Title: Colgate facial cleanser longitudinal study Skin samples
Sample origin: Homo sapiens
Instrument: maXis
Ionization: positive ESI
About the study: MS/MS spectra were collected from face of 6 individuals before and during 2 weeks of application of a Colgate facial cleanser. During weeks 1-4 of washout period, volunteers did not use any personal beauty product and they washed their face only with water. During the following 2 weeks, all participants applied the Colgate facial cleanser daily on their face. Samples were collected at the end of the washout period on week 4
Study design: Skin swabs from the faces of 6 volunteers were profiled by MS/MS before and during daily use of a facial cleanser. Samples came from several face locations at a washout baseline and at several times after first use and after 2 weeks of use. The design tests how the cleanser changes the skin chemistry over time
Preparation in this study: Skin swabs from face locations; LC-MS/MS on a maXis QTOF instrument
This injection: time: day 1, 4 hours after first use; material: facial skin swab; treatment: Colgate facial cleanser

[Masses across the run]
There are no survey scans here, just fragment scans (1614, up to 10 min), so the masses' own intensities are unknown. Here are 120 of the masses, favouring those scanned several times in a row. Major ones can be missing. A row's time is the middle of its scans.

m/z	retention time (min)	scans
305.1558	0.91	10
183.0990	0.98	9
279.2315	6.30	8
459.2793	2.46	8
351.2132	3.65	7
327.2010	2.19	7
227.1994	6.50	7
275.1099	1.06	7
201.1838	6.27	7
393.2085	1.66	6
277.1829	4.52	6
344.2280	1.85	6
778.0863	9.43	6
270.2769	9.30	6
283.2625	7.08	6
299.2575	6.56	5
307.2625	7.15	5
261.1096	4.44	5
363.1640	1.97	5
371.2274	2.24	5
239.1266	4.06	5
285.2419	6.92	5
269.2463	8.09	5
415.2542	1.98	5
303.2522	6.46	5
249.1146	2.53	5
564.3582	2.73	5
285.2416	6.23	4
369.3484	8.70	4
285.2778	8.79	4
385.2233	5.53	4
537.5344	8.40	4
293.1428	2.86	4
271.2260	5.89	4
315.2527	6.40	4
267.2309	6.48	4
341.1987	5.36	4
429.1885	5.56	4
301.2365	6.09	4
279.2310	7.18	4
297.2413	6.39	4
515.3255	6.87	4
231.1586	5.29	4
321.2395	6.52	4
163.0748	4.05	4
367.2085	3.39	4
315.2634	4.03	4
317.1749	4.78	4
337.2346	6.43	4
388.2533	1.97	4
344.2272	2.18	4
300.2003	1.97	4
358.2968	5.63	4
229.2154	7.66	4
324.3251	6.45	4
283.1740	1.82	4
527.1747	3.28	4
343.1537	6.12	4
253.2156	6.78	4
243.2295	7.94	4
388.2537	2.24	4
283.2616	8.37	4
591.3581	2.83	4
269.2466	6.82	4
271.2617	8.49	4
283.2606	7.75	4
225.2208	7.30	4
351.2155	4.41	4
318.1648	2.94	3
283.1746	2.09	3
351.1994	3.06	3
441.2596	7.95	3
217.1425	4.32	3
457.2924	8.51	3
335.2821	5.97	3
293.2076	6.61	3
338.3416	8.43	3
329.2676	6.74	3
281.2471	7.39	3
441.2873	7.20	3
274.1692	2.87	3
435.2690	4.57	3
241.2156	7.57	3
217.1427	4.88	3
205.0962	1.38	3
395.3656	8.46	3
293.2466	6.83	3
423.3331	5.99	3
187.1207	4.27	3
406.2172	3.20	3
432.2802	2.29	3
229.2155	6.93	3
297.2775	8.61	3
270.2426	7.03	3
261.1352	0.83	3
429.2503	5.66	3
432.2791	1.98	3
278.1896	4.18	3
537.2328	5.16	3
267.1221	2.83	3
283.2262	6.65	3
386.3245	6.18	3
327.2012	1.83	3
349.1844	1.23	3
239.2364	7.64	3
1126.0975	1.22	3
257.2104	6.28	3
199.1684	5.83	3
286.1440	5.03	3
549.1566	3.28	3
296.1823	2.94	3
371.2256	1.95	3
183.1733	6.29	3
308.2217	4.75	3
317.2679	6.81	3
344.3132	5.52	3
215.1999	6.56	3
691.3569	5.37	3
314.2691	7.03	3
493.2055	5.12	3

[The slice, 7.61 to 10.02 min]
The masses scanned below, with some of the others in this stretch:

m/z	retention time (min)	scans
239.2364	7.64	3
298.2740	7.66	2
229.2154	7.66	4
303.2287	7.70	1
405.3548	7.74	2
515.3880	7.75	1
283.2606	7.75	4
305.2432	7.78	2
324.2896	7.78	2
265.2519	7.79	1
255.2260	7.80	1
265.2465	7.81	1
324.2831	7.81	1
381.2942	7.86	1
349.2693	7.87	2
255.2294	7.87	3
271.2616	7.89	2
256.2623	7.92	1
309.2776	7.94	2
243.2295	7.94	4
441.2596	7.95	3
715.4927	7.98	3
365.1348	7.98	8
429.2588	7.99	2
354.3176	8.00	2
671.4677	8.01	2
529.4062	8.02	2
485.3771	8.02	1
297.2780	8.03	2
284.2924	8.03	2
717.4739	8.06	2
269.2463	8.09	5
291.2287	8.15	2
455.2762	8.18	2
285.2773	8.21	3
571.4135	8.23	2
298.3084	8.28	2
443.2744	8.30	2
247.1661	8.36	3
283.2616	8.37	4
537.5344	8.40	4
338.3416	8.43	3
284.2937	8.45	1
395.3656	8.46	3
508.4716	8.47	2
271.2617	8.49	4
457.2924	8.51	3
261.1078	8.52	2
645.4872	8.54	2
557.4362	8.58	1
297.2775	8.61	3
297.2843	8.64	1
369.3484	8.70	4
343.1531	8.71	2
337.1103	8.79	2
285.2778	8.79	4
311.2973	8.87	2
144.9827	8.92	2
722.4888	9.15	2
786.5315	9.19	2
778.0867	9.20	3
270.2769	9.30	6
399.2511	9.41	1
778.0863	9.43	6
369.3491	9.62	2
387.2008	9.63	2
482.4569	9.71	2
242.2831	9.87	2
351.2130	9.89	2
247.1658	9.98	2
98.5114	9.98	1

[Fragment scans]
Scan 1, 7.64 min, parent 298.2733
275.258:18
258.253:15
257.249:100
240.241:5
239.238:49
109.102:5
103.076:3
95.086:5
Ion formula C18H36NO2+; adduct and structure open.
Peaks:
  95.086 C7H11+
  239.238 C16H31O+ (C2H5NO lost)
  257.249 C16H33O2+ (C2H3N lost)

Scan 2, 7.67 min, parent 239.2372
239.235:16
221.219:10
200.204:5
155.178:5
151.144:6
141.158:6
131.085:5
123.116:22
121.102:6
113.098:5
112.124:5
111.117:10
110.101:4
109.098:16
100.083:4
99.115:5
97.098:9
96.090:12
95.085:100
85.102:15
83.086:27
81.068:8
Ion C16H31O+, likely [M+H-H2O]+ of C16H32O2; structure open. Class: Fatty Acyls. This scan alone may not settle the call.
Ranked candidates for C16H32O2 [M+H-H2O]+:
  0.26 Palmitic acid, CCCCCCCCCCCCCCCC(=O)O
  0.06 2,3-dimethyltetradecanoic acid, CCCCCCCCCCCC(C)C(C)C(=O)O
  0.03 3,5-dimethyl-tetradecanoic acid, CCCCCCCCCC(C)CC(C)CC(=O)O
  0.65 not listed
Peaks:
  83.086 C6H11+
  85.102 C6H13+
  95.085 C7H11+
  111.117 C8H15+
  123.116 C9H15+
  239.235 precursor

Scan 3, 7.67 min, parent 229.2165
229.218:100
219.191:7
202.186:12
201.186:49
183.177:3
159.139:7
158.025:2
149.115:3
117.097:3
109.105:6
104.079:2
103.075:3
Tentatively Ethyl dodecanoate, CCCCCCCCCCCC(=O)OCC or a related isomer (C14H28O2, [M+H]+). Class: Fatty Acyls. This scan alone may not settle the call.
Peaks:
  103.075 C5H11O2+
  201.186 C12H25O2+ (C2H4 lost)
  229.218 precursor

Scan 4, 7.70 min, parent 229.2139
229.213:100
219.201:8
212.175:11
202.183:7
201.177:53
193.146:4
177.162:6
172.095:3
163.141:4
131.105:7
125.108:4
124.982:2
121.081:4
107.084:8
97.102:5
No annotation.

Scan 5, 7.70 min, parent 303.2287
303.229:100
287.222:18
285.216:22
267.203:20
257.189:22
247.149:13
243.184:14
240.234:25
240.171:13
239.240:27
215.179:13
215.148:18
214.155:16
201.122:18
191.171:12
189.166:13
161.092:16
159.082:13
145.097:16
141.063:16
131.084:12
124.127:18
Ion formula C20H31O2+; adduct and structure open. This scan alone may not settle the call. Some main peaks are unassigned, so the spectrum may be mixed.

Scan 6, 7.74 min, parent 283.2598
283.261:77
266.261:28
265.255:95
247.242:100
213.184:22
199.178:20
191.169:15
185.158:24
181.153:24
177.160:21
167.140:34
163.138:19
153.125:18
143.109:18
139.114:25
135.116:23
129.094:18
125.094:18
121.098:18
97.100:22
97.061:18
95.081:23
By mass alone: 97.100 C7H13+.

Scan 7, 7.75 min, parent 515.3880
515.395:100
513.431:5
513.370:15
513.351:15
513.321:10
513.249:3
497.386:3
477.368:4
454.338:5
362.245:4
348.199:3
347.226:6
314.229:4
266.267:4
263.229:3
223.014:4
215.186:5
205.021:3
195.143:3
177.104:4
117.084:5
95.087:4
Ion formula probably C27H56NaO7+. Another ion of the same compound would help confirm this.

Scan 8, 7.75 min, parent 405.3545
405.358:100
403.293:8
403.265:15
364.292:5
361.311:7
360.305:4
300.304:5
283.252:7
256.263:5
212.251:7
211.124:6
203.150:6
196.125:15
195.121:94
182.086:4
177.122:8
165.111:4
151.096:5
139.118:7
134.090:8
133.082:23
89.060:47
Ion C23H49O5+, likely [M+H]+ of C23H48O5; structure open. This scan alone may not settle the call.
Peaks:
  151.096 C6H15O4+
  165.111 C7H17O4+
  195.121 C8H19O5+
  405.358 precursor

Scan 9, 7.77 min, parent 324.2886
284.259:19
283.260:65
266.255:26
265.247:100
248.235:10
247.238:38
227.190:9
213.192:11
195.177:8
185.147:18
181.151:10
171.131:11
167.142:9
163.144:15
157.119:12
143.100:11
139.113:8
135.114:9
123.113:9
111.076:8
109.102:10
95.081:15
Ion formula C20H38NO2+; adduct and structure open. This scan alone may not settle the call. Some main peaks are unassigned, so the spectrum may be mixed.

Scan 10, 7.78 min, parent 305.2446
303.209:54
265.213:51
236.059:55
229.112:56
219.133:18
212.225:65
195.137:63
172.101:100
Ion formula probably C20H33O2+. This scan alone may not settle the call.

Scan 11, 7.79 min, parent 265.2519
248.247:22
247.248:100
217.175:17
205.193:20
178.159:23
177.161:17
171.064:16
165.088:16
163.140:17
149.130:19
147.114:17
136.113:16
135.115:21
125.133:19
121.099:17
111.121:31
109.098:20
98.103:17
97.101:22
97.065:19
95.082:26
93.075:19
By mass alone: 125.133 C9H17+, 97.101 C7H13+.

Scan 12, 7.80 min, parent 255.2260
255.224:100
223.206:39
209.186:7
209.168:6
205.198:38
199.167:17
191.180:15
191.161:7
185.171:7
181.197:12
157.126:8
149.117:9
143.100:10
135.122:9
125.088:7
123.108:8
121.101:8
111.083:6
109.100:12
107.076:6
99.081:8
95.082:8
Not annotated.

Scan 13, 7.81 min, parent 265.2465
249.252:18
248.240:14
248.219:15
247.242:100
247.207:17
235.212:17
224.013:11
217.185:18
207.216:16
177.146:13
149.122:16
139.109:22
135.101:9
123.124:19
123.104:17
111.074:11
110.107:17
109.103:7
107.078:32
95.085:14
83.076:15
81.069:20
Losses from the precursor: NH3 to 248.219. By mass alone: 135.101 C6H15O3+.

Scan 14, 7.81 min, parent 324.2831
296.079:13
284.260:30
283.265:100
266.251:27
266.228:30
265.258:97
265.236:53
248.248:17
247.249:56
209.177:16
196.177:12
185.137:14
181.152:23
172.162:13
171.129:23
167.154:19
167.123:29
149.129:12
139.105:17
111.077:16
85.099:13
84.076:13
Unknown.

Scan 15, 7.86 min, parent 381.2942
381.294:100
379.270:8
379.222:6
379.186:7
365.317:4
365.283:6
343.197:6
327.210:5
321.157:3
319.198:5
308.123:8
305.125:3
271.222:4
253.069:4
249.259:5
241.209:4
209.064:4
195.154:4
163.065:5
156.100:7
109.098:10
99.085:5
Ion formula probably C21H42NaO4+. Another ion of the same compound would help confirm this.

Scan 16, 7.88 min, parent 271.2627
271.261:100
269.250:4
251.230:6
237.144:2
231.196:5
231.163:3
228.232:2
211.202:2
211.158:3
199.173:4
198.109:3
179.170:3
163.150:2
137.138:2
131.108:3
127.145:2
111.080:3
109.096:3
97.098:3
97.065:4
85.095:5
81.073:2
Ion formula probably C17H35O2+.

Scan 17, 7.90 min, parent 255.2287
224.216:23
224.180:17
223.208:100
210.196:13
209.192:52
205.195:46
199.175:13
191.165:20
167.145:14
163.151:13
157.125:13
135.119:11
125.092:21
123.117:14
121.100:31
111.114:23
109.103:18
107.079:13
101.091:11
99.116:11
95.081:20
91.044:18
Unassigned.

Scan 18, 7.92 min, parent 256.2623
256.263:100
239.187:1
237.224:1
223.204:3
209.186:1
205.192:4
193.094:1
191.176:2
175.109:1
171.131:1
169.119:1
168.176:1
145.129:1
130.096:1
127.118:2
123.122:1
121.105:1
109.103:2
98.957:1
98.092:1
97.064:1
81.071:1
Ion formula probably C16H34NO+. This scan alone may not settle the call.

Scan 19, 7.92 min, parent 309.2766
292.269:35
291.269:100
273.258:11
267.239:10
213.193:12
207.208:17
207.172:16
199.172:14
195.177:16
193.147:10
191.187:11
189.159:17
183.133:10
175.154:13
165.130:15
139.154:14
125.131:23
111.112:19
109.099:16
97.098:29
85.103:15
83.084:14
Ion formula C20H37O2+; adduct and structure open. Some main peaks are unassigned, so the spectrum may be mixed.

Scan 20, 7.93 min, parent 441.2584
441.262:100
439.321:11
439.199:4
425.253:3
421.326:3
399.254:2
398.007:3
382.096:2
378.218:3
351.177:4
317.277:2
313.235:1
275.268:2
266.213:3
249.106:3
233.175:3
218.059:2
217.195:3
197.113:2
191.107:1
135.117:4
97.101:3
Ion formula probably C25H38NaO5+. Another ion of the same compound would help confirm this.

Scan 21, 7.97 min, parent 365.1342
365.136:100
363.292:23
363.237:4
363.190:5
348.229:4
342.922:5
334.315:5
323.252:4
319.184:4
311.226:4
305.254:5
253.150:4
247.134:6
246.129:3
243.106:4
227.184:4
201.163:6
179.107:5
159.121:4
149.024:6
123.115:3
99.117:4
Ion formula probably C20H22NaO5+. This scan alone may not settle the call.

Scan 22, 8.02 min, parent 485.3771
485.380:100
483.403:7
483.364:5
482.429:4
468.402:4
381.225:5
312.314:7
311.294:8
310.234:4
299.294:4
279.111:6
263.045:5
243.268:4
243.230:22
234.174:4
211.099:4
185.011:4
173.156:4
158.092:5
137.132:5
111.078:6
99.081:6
By mass alone: 137.132 C10H17+, 99.081 C6H11O+.

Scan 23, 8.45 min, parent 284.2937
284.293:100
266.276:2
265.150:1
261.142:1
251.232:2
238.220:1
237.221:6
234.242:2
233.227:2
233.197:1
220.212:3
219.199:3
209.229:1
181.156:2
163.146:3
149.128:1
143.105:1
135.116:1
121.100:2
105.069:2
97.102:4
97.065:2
Ion formula probably C18H38NO+.

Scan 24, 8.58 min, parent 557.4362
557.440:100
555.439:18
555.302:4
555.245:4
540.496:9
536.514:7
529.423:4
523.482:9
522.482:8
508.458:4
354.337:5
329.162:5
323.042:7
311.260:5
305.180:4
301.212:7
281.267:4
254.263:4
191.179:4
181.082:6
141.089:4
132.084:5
Ion formula probably C30H62NaO7+. Another ion of the same compound would help confirm this.

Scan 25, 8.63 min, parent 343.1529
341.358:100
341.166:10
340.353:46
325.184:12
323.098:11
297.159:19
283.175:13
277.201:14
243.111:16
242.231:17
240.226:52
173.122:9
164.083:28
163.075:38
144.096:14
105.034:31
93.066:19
Ion formula C20H23O5+; adduct and structure open. This scan alone may not settle the call. Some main peaks are unassigned, so the spectrum may be mixed.

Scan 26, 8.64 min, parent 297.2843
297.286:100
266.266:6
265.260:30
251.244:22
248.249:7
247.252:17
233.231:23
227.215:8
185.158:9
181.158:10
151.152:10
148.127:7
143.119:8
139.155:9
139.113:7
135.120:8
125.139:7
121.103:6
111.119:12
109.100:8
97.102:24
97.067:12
Losses from the precursor: C2H6O to 251.244. By mass alone: 97.102 C7H13+.

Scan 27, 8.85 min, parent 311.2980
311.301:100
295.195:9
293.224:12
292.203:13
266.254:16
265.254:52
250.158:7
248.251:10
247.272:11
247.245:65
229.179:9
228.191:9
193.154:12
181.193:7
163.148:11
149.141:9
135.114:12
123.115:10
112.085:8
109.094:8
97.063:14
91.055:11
By mass alone: 91.055 C7H7+. Often a marker: 91.055 (benzyl or tropylium); isomers are possible.

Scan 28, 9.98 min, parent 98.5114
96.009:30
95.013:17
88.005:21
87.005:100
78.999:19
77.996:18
No annotation.

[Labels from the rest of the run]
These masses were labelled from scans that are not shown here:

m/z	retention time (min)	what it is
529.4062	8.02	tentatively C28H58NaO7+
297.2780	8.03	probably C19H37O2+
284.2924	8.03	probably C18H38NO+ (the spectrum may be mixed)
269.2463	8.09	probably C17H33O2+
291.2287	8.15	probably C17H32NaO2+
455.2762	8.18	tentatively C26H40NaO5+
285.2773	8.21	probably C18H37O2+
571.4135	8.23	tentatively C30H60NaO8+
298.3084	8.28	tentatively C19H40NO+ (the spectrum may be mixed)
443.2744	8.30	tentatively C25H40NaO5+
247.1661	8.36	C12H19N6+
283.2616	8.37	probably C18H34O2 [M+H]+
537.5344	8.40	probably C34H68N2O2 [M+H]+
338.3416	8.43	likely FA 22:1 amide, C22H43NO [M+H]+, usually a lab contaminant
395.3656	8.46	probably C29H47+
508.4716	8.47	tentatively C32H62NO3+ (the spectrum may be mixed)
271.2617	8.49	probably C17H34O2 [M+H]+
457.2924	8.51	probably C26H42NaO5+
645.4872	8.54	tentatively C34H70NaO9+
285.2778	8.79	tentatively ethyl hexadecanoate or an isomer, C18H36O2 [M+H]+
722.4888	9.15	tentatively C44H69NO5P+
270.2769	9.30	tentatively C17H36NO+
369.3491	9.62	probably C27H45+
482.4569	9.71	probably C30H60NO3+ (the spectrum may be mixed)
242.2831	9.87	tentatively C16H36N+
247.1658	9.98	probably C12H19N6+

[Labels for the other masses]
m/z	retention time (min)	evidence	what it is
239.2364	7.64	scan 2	probably C16H32O2 [M+H-H2O]+
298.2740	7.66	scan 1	C18H36NO2+
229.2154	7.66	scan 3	tentatively Ethyl dodecanoate or an isomer, C14H28O2 [M+H]+
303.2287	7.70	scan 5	probably C20H31O2+ (the spectrum may be mixed)
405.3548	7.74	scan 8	probably C23H48O5 [M+H]+
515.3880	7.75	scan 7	tentatively C27H56NaO7+
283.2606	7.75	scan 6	unknown
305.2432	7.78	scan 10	tentatively C20H33O2+
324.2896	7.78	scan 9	probably C20H38NO2+ (the spectrum may be mixed)
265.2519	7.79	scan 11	unknown
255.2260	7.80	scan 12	unknown
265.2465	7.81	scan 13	unknown
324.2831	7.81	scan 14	unknown
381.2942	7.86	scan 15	tentatively C21H42NaO4+
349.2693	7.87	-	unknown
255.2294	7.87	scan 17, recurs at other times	unknown (perhaps background, or a peak's tail)
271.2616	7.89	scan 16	tentatively C17H35O2+
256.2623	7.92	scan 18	tentatively C16H34NO+
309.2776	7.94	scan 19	probably C20H37O2+ (the spectrum may be mixed)
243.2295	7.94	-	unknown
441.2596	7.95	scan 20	tentatively C25H38NaO5+
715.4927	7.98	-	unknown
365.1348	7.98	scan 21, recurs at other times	tentatively C20H22NaO5+ (perhaps background, or a peak's tail)
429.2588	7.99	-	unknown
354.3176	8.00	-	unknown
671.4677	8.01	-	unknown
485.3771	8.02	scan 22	unknown
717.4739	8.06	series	probably a PEG-type polymer or detergent, one of a series 44.026 Da apart in neutral mass
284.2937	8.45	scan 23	tentatively C18H38NO+
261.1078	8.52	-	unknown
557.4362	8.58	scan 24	tentatively C30H62NaO7+
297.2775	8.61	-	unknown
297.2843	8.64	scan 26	unknown
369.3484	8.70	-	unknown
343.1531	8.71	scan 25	probably C20H23O5+ (the spectrum may be mixed)
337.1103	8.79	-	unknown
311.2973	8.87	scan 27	unknown
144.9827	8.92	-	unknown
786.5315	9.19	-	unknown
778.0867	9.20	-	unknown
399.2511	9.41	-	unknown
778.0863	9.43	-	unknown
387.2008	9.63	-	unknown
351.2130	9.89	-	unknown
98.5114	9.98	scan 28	unknown